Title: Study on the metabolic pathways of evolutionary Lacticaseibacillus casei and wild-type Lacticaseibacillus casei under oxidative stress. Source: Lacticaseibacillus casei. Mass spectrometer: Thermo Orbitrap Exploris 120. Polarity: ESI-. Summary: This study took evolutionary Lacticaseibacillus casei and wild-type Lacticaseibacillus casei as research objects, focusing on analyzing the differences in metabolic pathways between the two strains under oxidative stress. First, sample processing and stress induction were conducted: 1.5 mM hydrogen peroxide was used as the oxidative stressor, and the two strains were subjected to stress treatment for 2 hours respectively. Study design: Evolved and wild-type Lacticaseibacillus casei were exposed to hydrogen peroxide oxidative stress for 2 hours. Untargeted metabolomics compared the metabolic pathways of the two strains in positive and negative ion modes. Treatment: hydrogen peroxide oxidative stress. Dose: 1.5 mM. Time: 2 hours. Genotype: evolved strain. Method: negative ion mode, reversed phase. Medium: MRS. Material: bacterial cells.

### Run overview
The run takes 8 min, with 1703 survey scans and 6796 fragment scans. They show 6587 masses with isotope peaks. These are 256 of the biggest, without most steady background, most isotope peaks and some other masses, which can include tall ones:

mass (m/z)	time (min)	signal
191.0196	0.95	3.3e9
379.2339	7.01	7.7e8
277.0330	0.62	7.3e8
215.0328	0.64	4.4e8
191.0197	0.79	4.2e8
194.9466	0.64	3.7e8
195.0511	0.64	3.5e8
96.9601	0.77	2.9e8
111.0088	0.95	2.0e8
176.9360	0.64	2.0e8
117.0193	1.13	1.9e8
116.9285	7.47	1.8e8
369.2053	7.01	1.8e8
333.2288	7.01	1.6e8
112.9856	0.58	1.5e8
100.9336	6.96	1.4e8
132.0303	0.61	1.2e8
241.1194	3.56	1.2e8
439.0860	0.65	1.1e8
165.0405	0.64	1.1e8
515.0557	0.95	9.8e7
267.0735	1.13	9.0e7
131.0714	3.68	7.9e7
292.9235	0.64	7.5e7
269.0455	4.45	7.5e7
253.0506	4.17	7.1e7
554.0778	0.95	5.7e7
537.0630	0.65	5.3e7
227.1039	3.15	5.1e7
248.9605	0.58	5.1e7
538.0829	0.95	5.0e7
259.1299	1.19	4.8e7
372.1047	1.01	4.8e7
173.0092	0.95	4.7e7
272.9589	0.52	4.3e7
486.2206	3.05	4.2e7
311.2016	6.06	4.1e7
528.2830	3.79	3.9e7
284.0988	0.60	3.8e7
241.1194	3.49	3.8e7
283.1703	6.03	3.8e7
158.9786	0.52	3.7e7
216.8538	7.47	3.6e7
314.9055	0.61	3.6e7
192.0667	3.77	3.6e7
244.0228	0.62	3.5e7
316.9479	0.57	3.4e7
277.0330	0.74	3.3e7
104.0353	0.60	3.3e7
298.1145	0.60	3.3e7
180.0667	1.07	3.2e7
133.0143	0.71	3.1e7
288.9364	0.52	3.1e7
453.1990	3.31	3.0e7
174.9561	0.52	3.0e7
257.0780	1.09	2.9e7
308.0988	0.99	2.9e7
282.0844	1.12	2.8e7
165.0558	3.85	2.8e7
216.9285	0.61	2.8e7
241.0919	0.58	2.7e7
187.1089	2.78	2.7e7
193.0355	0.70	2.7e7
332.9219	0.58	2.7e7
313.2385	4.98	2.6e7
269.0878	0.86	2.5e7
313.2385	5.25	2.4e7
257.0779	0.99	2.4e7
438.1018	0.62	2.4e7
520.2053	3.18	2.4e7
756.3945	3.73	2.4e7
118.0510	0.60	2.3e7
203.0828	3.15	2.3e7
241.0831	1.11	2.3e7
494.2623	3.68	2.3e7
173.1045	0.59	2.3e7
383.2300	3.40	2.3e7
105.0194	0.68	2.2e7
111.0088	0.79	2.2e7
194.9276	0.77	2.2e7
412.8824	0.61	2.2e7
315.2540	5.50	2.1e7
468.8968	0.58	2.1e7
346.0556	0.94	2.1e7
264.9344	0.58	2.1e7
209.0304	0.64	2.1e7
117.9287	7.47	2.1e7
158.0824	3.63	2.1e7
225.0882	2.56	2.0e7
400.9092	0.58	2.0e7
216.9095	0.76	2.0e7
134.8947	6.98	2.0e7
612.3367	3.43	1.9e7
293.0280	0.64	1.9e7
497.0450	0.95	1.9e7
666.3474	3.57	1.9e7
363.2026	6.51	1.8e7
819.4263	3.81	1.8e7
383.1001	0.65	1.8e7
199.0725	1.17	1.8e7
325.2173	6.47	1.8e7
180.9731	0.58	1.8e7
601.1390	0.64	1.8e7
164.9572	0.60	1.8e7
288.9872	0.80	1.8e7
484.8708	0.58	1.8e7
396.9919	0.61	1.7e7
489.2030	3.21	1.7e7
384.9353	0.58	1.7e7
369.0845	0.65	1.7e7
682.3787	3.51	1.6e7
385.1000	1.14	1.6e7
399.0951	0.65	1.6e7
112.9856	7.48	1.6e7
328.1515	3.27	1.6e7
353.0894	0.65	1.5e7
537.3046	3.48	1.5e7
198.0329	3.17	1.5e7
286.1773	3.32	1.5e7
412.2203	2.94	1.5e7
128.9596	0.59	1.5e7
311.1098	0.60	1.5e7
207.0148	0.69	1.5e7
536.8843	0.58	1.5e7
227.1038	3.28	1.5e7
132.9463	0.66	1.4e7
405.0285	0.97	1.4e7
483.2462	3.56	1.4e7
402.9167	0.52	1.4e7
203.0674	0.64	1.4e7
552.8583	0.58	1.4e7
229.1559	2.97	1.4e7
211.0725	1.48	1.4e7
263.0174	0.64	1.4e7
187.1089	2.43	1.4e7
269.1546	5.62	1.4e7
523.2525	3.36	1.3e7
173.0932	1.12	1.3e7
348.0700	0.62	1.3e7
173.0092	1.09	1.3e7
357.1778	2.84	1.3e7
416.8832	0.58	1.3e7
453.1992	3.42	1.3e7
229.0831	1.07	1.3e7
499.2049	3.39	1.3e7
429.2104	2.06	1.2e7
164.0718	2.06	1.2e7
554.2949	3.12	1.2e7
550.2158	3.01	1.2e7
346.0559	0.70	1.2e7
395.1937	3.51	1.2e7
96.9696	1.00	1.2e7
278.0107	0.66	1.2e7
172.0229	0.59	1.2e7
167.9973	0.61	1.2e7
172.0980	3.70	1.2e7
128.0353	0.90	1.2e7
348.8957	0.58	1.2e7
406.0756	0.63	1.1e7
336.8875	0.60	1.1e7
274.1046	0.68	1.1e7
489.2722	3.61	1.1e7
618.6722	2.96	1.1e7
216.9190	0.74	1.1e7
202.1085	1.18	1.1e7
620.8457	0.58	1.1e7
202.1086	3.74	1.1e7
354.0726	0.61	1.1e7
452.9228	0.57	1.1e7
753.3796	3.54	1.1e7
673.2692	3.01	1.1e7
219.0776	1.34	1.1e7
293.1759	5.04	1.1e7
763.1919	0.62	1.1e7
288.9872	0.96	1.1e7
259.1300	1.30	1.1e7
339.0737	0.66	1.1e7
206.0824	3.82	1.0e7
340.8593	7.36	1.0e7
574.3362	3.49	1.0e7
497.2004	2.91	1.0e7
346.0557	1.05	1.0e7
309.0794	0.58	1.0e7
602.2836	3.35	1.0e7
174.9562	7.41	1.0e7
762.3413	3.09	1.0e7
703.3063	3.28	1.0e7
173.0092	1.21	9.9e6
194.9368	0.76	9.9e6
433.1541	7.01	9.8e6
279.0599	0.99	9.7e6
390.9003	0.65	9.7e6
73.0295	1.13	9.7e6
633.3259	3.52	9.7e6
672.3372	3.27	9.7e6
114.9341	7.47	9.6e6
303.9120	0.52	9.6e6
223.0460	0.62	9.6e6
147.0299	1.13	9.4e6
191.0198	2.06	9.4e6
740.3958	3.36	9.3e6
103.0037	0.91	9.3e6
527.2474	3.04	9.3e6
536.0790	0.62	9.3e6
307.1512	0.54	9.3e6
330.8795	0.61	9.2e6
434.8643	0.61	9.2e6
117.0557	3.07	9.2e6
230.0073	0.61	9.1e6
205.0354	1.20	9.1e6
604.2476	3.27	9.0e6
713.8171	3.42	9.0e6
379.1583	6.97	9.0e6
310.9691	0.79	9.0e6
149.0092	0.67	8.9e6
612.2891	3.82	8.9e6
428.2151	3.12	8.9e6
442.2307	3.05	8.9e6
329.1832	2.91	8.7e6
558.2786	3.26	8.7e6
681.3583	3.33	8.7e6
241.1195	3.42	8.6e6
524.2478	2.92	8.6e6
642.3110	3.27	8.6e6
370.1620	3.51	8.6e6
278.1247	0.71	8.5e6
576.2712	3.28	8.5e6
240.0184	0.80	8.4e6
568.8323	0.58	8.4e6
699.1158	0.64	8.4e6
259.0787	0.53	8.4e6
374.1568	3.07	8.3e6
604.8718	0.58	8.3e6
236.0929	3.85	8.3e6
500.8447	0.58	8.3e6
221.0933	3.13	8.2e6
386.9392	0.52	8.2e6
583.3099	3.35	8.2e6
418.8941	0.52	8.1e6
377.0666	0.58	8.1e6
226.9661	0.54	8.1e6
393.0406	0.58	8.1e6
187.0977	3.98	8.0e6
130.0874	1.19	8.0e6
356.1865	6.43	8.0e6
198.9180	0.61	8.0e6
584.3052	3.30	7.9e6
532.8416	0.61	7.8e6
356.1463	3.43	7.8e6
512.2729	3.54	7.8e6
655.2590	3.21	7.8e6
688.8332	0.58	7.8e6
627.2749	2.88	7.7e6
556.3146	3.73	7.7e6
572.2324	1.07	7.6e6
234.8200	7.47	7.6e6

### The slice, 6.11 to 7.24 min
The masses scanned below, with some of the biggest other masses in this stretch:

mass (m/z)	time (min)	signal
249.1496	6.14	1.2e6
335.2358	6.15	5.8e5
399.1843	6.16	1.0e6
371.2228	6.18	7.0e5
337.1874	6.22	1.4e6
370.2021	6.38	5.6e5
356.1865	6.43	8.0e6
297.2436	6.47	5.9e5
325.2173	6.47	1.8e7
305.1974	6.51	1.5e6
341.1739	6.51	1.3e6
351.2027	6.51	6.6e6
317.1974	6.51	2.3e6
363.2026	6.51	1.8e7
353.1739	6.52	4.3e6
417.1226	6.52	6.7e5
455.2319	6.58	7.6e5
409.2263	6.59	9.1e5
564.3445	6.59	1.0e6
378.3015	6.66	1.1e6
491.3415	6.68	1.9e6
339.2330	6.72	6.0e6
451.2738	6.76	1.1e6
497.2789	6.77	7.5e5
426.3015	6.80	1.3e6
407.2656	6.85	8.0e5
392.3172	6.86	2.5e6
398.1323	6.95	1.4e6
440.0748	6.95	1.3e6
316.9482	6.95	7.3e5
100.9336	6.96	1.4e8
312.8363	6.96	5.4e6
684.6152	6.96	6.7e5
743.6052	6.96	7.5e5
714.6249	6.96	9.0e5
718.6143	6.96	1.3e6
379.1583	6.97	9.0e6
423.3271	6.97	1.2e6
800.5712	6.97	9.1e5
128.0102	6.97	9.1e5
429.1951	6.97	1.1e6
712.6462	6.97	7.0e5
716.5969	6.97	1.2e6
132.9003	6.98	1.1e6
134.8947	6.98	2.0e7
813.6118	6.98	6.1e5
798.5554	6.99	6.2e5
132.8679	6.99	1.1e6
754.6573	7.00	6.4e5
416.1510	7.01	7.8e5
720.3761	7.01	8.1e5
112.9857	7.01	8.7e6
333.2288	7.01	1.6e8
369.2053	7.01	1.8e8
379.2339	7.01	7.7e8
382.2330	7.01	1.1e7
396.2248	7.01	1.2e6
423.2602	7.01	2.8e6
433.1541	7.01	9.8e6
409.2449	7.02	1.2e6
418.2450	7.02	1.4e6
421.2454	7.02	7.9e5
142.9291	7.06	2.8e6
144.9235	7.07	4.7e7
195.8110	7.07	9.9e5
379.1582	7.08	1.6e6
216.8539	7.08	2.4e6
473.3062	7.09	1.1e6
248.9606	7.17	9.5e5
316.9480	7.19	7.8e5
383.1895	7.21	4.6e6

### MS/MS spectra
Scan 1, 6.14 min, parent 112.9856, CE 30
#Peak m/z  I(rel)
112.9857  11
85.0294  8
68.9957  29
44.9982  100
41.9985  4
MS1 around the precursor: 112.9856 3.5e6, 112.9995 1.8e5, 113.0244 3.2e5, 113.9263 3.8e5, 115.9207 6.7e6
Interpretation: Composition C2F3O2-; not identified further. Much of the strong signal is not assigned to this ion.

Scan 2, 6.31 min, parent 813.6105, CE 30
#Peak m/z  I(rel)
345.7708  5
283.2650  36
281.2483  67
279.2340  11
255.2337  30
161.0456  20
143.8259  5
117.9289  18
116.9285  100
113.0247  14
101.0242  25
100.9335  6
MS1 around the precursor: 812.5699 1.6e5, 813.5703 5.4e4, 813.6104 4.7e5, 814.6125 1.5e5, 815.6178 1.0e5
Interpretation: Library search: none. No formula scored well. Fragments with one fitting formula: 161.0456 C6H9O5-, 113.0247 C5H5O3-, 101.0242 C4H5O3-.

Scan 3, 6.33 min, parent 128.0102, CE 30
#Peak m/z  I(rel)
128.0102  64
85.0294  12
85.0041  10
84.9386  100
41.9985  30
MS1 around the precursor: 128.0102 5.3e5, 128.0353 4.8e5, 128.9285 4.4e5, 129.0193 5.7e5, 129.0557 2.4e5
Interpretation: Composition C3H2N3O3-; not identified further. A better scan would help confirm this.

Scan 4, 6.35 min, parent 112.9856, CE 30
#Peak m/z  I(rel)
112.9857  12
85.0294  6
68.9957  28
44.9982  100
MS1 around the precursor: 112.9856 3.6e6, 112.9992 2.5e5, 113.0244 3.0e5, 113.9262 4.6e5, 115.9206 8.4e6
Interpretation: Composition C2F3O2-; not identified further. Much of the strong signal is not assigned to this ion.

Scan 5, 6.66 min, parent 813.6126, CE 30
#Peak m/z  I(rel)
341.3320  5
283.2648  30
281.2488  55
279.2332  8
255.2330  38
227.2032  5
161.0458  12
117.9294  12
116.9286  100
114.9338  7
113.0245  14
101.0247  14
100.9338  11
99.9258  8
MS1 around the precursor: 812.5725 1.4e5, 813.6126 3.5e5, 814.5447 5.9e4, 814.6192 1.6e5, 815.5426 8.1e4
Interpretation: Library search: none. No formula scored well. Fragments with one fitting formula: 161.0458 C6H9O5-, 113.0245 C5H5O3-, 101.0247 C4H5O3-.

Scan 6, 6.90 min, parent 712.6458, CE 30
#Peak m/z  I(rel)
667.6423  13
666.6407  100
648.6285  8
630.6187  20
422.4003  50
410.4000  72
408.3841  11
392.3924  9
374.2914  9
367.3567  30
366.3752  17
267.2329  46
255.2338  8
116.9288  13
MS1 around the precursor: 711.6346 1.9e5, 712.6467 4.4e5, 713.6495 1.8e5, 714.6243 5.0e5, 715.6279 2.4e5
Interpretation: Composition C43H86NO6-; not identified further. Confidence 1.00. Class: Sphingolipids.
Assigned peaks: 666.6407: C42H84NO4- (CH2O2 lost) | 648.6285: C42H82NO3- (CH2O2 + H2O lost) | 630.6187: C42H80NO2- | 422.4003: C27H52NO2- | 410.4000: C26H52NO2- | 408.3841: C26H50NO2- | 374.2914: C20H40NO5- | 366.3752: C24H48NO- | 267.2329: C17H31O2- | 255.2338: C16H31O2-

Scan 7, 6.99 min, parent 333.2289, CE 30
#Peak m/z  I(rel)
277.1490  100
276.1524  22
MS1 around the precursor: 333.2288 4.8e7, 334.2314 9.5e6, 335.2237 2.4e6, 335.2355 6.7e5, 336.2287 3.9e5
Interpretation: Composition C17H33O6-; not identified further. Another ion of the same compound would help confirm this. Much of the strong signal is not assigned to this ion.

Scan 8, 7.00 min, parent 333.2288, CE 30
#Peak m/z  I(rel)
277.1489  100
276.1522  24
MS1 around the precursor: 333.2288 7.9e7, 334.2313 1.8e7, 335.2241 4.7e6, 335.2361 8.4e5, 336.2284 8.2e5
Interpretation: Composition C17H33O6-; not identified further. Another ion of the same compound would help confirm this. Much of the strong signal is not assigned to this ion.

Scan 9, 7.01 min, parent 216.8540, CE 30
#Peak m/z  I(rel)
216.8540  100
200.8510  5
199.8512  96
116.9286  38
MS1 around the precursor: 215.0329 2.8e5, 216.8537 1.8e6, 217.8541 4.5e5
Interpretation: Reads as inorganic or metal-containing ion. Confidence 0.80.

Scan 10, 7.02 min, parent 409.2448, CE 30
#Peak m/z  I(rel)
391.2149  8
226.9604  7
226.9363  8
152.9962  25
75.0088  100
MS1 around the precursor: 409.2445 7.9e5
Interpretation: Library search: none. Formula candidates: C19H37O9- 0.14. Fragments with one fitting formula: 75.0088 C2H3O3-.

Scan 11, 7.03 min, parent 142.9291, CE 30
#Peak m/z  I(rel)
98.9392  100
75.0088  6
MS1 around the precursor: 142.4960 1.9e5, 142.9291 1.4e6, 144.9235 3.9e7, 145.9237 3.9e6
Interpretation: Reads as inorganic or metal-containing ion. Confidence 0.80.

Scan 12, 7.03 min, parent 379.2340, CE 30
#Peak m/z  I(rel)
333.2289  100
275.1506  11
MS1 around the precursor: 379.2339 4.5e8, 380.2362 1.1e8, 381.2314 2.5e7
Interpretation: Elutes with scan 7, and the two masses fit one molecule, C17H34O6, as [M-H]- there and [M+HCOO]- here. That would make the ion C18H35O8-.
Assigned peaks: 333.2289: C17H33O6- (CH2O2 lost) | 275.1506: C13H23O6-

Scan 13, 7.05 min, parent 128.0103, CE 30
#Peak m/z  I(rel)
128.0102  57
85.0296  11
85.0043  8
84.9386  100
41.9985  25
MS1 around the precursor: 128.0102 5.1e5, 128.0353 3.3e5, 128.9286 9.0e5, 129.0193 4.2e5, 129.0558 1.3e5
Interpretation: Composition C3H2N3O3-; not identified further.

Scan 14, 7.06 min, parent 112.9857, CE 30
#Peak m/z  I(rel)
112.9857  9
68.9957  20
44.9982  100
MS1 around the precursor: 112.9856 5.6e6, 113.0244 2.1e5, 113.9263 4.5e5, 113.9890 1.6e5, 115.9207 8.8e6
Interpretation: Tentative composition C2F3O2-. Much of the strong signal is not assigned to this ion.

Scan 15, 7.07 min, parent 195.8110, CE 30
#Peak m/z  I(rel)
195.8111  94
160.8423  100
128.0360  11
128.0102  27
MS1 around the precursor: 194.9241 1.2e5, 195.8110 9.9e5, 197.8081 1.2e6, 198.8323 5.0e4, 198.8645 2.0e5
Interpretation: Reads as inorganic or metal-containing ion. Confidence 0.80.

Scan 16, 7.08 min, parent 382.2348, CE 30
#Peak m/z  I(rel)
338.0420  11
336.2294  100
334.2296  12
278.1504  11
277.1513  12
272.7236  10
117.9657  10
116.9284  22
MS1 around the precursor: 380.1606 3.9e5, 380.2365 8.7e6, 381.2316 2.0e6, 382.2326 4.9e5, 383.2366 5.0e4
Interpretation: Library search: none. Formula candidates: C19H32N3O5- 0.59. Under C19H32N3O5-: assigned product ions: 336.2294 C18H30N3O3-, 278.1504 C14H20N3O3-. Losses from the precursor: CH2O2 to 336.2294.

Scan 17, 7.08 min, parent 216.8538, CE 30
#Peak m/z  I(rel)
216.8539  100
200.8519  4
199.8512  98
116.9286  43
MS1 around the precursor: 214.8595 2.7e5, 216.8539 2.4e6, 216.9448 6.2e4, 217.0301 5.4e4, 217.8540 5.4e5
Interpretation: Reads as inorganic or metal-containing ion. Confidence 0.80.

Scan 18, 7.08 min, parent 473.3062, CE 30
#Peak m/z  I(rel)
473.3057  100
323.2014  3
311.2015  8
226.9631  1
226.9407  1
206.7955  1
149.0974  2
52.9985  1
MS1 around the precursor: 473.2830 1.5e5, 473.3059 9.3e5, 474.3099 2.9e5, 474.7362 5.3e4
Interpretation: Composition C32H41O3-; not identified further. Confidence 0.98. Class: Benzene and substituted derivatives.
Assigned peaks: 473.3057: C32H41O3- (precursor) | 323.2014: C22H27O2- | 311.2015: C21H27O2- | 149.0974: C10H13O-

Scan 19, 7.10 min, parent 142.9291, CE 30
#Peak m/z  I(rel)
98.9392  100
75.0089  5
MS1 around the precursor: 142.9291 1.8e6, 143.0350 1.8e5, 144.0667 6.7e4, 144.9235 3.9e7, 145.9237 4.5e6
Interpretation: Reads as inorganic or metal-containing ion. Confidence 0.80.

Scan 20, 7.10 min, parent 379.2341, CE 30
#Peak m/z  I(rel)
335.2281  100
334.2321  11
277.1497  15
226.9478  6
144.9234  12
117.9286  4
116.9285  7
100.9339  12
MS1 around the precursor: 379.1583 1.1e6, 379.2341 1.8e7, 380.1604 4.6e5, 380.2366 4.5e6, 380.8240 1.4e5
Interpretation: Comes out with scan 7, and the two masses fit one molecule, C17H34O6, as [M-H]- there and [M+HCOO]- here. The ion is then C18H35O8-.

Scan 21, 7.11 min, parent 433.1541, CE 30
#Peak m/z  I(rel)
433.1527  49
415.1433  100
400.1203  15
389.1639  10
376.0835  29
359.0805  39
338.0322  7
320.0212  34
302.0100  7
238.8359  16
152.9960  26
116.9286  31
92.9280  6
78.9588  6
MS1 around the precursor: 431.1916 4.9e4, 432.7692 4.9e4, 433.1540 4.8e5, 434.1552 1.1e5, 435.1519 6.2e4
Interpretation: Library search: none. Formula candidates: C21H26N2O6P- 0.51; C22H26ClN2O5- 0.40. Top candidate: [M-H]- of C21H27N2O6P. Under C21H26N2O6P-: fragments: 415.1433 C21H24N2O5P-, 389.1639 C20H26N2O4P-, 359.0805 C17H16N2O5P-, 152.9960 C3H6O5P-, 78.9588 O3P-. Losses from the precursor: H2O to 415.1433, CO2 to 389.1639.

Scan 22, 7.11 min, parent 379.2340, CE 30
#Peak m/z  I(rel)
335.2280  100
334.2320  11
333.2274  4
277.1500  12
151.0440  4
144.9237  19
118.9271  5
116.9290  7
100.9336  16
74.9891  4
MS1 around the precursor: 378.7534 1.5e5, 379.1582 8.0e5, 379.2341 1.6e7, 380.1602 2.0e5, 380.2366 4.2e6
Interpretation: Elutes with scan 7, and the two masses fit one molecule, C17H34O6, as [M-H]- there and [M+HCOO]- here. That would make the ion C18H35O8-.

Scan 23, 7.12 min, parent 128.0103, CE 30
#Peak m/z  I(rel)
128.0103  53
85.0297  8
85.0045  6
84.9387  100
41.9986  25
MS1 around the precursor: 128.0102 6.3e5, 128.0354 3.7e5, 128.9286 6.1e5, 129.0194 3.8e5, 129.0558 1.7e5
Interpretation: Composition C3H2N3O3-; not identified further.

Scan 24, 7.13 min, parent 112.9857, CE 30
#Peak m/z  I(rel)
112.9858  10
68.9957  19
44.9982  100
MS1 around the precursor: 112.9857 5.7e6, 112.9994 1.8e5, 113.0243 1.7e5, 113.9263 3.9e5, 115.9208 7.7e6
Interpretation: Tentative composition C2F3O2-. Much of the strong signal is not assigned to this ion.

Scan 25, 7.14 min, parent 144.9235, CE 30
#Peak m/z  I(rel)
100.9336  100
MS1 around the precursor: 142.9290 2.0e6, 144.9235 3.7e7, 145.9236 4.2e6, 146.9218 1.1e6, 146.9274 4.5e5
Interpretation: Reads as inorganic or metal-containing ion. A better scan would help confirm this. Confidence 0.78.

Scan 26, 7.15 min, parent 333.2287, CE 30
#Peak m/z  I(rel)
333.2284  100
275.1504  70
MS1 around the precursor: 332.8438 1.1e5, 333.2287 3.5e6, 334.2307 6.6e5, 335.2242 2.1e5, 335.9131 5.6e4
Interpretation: [M-H]- of C17H34O6; a weak lead is 2-(hydroxymethyl)-6-undecoxyoxane-3,4,5-triol, CCCCCCCCCCCOC1OC(CO)C(O)C(O)C1O or something close to it. Another ion of the same compound would help confirm this. Confidence 0.52.
Assigned peaks: 333.2284: C17H33O6- (precursor) | 275.1504: C13H23O6- (C4H10 lost)

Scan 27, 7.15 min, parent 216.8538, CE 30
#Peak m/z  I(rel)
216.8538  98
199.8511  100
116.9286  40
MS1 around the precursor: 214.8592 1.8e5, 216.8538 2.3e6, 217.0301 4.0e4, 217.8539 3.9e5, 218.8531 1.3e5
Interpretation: Reads as inorganic or metal-containing ion. Confidence 0.80.

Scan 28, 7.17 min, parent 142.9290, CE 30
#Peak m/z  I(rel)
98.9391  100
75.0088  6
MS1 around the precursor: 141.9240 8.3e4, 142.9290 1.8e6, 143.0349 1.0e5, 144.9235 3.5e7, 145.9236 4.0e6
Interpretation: Reads as inorganic or metal-containing ion. Confidence 0.80.

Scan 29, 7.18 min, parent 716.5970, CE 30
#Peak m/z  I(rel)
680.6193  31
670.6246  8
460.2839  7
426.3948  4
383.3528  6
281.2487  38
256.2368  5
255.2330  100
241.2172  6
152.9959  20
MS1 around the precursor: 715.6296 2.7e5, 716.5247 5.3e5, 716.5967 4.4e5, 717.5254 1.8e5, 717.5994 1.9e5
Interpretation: Likely formula C42H83NO5 ([M+Cl]-, ion C42H83ClNO5-). Confidence 0.77. The spectrum may be mixed.
Assigned peaks: 680.6193: C42H82NO5- (HCl lost) | 426.3948: C26H52NO3- | 383.3528: C24H47O3- | 281.2487: C18H33O2- | 255.2330: C16H31O2- | 241.2172: C15H29O2- | 152.9959: C4H6ClO4-

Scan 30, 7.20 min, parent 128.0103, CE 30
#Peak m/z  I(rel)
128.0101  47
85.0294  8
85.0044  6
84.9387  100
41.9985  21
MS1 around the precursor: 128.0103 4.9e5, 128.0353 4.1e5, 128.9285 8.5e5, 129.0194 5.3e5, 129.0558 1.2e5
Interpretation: Composition C3H2N3O3-; not identified further. A better scan would help confirm this.

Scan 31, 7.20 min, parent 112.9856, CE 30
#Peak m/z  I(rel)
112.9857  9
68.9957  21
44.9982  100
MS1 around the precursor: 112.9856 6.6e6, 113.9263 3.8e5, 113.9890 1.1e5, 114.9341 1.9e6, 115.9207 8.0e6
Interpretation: Tentative composition C2F3O2-. Much of the strong signal is not assigned to this ion.

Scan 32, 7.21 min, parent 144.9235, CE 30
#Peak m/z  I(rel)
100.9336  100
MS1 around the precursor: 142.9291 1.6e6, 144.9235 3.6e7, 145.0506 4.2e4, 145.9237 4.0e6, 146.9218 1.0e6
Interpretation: Reads as inorganic or metal-containing ion. A better scan would help confirm this. Confidence 0.78.

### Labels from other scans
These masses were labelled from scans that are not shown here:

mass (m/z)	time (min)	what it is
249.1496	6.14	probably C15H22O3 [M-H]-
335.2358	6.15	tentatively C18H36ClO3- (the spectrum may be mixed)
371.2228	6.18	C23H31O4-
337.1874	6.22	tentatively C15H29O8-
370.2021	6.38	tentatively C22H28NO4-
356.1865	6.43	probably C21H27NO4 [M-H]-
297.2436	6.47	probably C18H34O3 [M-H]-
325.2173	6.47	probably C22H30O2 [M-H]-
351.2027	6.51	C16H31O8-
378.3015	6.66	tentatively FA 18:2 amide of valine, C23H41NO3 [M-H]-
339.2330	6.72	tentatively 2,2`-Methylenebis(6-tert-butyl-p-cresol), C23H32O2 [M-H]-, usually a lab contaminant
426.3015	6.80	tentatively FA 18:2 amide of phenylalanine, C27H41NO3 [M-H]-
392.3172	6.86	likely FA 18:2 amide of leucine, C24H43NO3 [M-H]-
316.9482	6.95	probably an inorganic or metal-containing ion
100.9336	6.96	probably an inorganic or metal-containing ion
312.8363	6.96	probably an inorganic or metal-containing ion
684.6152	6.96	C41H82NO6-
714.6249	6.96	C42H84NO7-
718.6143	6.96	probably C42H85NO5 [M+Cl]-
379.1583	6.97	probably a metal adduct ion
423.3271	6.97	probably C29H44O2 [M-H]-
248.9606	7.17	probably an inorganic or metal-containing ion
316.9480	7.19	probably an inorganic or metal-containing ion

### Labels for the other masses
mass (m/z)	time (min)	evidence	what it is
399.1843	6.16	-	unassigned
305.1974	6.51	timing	probably [M-H]- of the molecule that gives 351.2027 (C15H30O6)
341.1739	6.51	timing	probably [M+Cl]- of the molecule that gives 351.2027 (C15H30O6)
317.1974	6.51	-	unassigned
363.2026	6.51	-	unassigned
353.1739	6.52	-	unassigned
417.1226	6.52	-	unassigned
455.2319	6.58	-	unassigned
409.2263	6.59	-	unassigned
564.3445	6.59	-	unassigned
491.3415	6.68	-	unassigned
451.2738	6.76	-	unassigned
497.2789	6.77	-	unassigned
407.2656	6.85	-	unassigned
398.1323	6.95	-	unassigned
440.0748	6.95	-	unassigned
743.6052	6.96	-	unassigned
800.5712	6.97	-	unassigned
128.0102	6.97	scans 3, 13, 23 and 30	probably C3H2N3O3-
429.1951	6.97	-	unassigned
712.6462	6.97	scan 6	C43H86NO6-
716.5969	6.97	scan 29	probably C42H83NO5 [M+Cl]- (the spectrum may be mixed)
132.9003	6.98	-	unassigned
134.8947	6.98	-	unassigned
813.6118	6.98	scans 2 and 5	unassigned
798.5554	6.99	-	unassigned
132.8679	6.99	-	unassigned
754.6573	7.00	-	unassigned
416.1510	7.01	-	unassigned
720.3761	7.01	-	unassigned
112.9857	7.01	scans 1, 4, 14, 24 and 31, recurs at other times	probably C2F3O2- (the spectrum may be mixed) (perhaps background, or a peak's tail)
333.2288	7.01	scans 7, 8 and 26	tentatively 2-(hydroxymethyl)-6-undecoxyoxane-3,4,5-triol or an isomer, C17H34O6 [M-H]-, usually a lab contaminant
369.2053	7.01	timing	probably [M+Cl]- of the molecule that gives 333.2288 (C17H34O6), usually a lab contaminant
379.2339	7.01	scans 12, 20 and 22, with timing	probably [M+HCOO]- of the molecule that gives 333.2288 (C17H34O6), usually a lab contaminant
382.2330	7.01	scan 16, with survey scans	probably an isotope peak of 379.2339
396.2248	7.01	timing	probably [M+NO3]- of the molecule that gives 333.2288 (C17H34O6), usually a lab contaminant
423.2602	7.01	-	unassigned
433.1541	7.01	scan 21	unassigned
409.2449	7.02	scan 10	unassigned
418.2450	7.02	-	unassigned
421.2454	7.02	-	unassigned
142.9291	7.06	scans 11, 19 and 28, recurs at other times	probably an inorganic or metal-containing ion (perhaps background, or a peak's tail)
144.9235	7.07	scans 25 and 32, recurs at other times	probably an inorganic or metal-containing ion (perhaps background, or a peak's tail)
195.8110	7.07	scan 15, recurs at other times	probably an inorganic or metal-containing ion (perhaps background, or a peak's tail)
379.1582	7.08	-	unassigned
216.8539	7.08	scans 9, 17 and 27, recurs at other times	probably an inorganic or metal-containing ion (perhaps background, or a peak's tail)
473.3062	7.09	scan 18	C32H41O3-
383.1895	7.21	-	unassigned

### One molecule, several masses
- At 6.51 min, 3 masses probably come from one molecule, C15H30O6: 351.2027 [M+HCOO]-, 305.1974 [M-H]- and 341.1739 [M+Cl]-.
- At 7.01 min, 4 masses probably come from one molecule, tentatively 2-(hydroxymethyl)-6-undecoxyoxane-3,4,5-triol or an isomer (C17H34O6), usually a lab contaminant: 333.2288 [M-H]-, 379.2339 [M+HCOO]-, 369.2053 [M+Cl]- and 396.2248 [M+NO3]-.